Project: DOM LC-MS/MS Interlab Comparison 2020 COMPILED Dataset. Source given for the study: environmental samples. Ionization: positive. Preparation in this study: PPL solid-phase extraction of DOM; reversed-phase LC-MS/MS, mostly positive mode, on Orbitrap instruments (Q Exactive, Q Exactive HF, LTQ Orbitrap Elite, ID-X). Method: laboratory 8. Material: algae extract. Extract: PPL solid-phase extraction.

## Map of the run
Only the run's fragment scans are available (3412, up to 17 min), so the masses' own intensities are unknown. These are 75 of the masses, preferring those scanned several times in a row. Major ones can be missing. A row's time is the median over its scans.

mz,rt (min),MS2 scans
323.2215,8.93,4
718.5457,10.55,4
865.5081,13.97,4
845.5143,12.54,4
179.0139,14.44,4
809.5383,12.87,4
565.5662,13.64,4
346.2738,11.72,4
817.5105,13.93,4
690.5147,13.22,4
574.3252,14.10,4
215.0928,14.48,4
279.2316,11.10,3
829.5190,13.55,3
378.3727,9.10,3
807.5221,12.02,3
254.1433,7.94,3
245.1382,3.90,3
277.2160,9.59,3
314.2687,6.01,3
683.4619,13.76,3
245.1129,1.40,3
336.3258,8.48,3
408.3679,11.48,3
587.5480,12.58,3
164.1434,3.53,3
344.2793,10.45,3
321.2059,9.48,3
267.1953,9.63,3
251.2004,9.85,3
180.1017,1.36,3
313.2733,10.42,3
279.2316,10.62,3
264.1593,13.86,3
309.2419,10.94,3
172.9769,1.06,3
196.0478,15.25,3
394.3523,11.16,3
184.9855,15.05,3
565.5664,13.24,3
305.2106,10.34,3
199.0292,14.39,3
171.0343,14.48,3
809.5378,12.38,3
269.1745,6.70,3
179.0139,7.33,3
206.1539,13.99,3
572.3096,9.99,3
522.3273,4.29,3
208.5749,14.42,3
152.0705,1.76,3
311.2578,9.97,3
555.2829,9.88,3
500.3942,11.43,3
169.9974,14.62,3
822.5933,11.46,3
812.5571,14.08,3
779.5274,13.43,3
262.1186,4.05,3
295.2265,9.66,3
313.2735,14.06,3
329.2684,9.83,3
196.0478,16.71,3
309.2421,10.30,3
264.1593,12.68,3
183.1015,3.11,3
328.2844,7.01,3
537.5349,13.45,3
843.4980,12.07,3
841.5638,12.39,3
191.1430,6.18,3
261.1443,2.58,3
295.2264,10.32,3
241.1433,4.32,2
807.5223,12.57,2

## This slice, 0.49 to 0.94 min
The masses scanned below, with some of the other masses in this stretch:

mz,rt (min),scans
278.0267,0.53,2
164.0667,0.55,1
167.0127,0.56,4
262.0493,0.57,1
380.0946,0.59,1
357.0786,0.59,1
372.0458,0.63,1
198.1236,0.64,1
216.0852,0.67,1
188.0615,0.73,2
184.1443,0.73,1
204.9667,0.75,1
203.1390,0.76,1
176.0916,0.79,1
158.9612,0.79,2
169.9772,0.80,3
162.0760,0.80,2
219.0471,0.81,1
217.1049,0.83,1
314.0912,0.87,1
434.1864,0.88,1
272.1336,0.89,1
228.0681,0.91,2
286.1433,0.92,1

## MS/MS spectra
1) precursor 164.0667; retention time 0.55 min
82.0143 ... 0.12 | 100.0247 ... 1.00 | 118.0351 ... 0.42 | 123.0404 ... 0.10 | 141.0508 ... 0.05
Probably not a sample metabolite as such: magnesium adduct ion, MgC6H10N3O+.

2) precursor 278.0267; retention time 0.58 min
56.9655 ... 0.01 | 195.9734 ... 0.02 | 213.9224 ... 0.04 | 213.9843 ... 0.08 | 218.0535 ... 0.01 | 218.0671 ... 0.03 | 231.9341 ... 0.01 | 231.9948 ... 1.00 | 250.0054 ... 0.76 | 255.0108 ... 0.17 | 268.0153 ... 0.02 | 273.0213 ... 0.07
Likely metal adduct ion.

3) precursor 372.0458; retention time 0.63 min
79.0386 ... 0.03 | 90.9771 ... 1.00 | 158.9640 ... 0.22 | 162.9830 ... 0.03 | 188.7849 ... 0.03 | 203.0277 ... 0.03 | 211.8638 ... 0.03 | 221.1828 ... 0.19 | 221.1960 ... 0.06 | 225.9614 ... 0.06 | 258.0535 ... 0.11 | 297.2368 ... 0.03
Likely inorganic or metal-containing ion.

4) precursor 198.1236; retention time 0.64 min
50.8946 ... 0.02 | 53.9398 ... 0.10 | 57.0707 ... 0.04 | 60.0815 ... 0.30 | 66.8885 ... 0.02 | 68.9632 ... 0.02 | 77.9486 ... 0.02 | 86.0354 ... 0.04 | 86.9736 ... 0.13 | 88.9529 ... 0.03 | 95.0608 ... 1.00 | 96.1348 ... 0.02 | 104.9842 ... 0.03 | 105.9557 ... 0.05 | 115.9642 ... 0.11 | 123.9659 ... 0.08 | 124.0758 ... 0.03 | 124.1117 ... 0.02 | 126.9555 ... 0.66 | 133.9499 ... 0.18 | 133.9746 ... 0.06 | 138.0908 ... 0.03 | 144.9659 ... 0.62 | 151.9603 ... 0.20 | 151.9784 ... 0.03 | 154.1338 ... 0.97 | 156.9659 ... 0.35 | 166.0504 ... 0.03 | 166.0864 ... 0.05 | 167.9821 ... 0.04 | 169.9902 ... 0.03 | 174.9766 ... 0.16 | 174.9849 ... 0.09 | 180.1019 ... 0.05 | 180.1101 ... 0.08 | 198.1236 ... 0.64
Ion C9H16N3O2+, likely [M+H]+ of C9H15N3O2; structure open.

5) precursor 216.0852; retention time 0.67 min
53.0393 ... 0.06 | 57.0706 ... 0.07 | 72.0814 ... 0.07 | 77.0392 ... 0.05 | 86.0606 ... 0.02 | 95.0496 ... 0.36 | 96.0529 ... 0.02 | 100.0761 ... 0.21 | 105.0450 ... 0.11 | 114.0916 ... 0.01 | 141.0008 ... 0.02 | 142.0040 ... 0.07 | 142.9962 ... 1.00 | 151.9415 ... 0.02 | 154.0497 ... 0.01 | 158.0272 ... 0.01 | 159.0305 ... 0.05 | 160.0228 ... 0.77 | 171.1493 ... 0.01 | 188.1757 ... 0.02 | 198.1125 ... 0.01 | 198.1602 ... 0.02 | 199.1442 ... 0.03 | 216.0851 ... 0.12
Losses from the precursor: C4H8 to 160.0228. Small ions: 105.0450 C6H5N2+, 100.0761 C5H10NO+, 95.0496 C6H7O+. No confident formula. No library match.

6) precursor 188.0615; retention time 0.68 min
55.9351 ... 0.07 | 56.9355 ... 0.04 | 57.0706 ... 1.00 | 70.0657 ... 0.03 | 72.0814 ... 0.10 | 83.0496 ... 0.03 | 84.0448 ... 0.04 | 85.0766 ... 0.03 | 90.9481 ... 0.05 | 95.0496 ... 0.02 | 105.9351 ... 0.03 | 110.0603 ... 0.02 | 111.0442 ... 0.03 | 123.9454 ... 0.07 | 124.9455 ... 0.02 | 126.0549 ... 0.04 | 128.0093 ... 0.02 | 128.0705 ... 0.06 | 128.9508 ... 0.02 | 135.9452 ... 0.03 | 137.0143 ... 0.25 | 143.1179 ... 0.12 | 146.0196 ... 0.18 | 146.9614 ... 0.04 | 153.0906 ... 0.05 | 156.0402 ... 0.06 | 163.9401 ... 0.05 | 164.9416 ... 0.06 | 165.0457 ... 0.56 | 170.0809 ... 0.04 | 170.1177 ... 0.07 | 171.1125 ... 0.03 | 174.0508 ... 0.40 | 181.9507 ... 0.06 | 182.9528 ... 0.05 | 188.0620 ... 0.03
Small ions: 128.0705 C6H10NO2+. No confident formula. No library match.

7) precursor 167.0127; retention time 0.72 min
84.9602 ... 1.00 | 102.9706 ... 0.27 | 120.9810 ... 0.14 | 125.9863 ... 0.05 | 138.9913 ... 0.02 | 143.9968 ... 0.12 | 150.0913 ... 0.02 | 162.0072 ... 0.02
Likely inorganic or metal-containing ion.

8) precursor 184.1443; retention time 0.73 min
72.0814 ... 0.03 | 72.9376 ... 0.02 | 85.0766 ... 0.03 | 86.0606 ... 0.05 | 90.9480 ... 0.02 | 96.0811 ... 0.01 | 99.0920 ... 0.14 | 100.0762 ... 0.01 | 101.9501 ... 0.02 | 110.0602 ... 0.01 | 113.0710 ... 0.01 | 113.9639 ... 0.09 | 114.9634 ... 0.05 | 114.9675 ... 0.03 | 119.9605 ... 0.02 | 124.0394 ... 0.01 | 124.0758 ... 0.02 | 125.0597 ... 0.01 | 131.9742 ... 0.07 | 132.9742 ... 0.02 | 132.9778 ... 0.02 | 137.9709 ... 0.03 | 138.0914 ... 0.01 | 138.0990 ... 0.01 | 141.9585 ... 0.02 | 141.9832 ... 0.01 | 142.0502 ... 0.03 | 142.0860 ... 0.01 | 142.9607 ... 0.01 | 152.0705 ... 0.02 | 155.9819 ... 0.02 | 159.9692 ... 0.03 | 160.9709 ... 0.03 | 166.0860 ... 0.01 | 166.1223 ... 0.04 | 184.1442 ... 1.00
Tentative composition C9H18N3O+. The call may need more than this one scan.

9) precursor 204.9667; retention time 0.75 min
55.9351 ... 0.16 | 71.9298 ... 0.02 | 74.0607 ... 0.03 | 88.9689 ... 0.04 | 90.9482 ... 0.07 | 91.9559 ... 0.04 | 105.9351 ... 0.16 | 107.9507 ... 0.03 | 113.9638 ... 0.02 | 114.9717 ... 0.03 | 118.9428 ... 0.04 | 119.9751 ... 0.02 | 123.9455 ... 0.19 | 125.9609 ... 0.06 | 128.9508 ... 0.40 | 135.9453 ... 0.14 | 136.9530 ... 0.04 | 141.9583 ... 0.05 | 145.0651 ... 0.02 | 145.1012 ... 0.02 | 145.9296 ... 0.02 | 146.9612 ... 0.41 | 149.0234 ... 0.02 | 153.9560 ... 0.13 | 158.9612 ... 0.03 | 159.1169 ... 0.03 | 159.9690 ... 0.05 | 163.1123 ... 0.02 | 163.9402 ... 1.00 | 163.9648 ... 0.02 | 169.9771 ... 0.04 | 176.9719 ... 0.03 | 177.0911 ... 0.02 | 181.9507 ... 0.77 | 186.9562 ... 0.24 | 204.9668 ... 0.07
Likely inorganic or metal-containing ion.

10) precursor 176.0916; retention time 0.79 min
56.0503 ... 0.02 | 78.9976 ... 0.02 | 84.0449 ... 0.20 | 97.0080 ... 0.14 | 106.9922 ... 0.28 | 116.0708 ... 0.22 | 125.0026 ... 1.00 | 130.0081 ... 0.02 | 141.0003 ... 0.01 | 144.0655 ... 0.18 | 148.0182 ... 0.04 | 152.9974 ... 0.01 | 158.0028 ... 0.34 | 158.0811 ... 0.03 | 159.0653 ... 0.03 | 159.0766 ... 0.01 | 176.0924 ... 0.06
Ion C7H14NO4+, likely [M+H]+ of C7H13NO4; structure open. Some main peaks are unassigned, so the spectrum may be mixed.

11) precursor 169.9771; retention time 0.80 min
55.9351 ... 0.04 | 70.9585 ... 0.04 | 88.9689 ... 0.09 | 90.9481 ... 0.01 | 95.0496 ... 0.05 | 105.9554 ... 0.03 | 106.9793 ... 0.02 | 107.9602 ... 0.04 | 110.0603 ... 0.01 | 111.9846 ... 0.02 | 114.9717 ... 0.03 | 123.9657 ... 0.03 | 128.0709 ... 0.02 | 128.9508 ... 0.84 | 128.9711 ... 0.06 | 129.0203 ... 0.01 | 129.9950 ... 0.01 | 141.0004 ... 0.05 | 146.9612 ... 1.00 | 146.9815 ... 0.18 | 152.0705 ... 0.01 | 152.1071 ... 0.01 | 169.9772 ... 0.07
Likely inorganic or metal-containing ion.

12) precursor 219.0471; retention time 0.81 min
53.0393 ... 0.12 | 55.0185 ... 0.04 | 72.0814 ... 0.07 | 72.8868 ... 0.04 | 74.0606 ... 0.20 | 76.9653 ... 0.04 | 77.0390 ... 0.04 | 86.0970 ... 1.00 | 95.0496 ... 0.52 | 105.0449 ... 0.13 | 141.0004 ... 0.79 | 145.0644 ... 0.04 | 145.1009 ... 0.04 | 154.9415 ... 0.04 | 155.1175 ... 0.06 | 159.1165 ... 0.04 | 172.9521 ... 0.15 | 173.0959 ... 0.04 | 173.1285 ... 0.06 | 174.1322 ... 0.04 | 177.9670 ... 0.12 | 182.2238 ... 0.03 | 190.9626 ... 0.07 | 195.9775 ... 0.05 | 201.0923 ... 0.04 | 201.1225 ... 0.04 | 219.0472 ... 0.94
Losses from the precursor: C6H6 to 141.0004. Small ions: 95.0496 C6H7O+. No confident formula. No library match.

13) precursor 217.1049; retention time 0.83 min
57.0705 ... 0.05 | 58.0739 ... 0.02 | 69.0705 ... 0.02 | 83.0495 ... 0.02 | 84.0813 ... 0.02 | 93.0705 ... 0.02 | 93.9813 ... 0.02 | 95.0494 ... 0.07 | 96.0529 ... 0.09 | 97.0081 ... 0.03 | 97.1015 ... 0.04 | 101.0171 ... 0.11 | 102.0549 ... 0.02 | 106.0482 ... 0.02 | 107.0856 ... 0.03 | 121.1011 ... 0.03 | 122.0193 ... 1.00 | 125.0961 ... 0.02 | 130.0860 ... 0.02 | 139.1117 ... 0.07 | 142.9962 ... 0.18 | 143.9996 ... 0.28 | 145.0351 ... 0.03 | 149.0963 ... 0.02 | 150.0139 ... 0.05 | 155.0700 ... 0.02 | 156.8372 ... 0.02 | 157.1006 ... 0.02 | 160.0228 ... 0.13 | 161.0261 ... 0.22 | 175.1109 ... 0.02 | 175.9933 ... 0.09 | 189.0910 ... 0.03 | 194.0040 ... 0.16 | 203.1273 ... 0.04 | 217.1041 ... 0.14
No confident formula. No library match.

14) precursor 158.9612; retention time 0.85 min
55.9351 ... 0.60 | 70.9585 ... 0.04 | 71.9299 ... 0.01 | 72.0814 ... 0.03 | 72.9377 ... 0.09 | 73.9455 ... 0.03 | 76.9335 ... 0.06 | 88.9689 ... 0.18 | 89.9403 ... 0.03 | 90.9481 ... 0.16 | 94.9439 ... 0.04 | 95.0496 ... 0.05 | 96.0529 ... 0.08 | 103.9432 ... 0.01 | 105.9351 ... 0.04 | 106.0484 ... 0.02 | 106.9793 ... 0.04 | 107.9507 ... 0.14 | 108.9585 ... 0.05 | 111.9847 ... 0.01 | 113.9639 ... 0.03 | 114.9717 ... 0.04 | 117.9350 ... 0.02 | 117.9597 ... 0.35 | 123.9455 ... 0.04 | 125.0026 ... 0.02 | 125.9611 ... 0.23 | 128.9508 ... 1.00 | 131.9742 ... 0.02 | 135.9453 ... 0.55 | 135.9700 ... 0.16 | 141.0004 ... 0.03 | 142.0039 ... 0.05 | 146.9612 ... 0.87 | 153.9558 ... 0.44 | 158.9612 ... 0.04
Likely inorganic or metal-containing ion.

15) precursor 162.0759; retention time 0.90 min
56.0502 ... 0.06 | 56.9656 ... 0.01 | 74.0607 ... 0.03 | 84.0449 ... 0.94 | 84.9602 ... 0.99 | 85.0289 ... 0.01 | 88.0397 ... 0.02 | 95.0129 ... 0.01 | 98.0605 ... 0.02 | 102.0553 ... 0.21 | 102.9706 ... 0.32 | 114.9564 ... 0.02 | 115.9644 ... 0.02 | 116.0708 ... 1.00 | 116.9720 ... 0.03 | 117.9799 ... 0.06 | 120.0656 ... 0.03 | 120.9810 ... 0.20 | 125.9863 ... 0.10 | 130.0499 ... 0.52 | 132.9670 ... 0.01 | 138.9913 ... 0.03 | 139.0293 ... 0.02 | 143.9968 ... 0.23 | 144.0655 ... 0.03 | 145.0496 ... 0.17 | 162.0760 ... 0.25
[M+H]+ of C6H11NO4; probably Glutamic acid gamma methyl ester, COC(=O)CCC(N)C(=O)O or a near isomer. Class: Carboxylic acids and derivatives.
Annotated peaks:
  56.0502: C3H6N+
  84.0449: C4H6NO+
  102.0553: C4H8NO2+
  116.0708: C5H10NO2+
  130.0499: C5H8NO3+
  145.0496: C6H9O4+
  162.0760: C6H12NO4+ precursor
Possible structures for C6H11NO4 [M+H]+ (probability):
  32% Glutamic acid gamma methyl ester, COC(=O)CCC(N)C(=O)O
  68% not listed

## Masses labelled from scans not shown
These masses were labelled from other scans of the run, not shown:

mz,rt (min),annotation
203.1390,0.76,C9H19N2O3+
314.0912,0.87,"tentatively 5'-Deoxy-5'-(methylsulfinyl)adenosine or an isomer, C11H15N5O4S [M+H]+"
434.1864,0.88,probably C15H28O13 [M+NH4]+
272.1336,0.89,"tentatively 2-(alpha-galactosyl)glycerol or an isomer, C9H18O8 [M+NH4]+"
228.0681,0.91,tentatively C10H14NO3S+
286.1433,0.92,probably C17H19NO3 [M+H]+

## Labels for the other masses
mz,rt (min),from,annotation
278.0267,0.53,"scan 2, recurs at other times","probably a metal adduct ion (perhaps background, or a peak's tail)"
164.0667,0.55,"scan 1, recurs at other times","probably a magnesium adduct ion (perhaps background, or a peak's tail)"
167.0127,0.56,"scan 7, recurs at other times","probably an inorganic or metal-containing ion (perhaps background, or a peak's tail)"
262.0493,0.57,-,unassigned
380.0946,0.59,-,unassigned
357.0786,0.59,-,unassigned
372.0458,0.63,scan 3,probably an inorganic or metal-containing ion
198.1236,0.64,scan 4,probably C9H15N3O2 [M+H]+
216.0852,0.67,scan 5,unassigned
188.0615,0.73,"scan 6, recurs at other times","unassigned (perhaps background, or a peak's tail)"
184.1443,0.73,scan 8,tentatively C9H18N3O+
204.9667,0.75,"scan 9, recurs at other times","probably an inorganic or metal-containing ion (perhaps background, or a peak's tail)"
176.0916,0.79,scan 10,probably C7H13NO4 [M+H]+ (the spectrum may be mixed)
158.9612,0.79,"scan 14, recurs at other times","probably an inorganic or metal-containing ion (perhaps background, or a peak's tail)"
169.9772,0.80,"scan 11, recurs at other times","probably an inorganic or metal-containing ion (perhaps background, or a peak's tail)"
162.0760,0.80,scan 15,"likely Glutamic acid gamma methyl ester or an isomer, C6H11NO4 [M+H]+"
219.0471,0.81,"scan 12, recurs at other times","unassigned (perhaps background, or a peak's tail)"
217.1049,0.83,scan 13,unassigned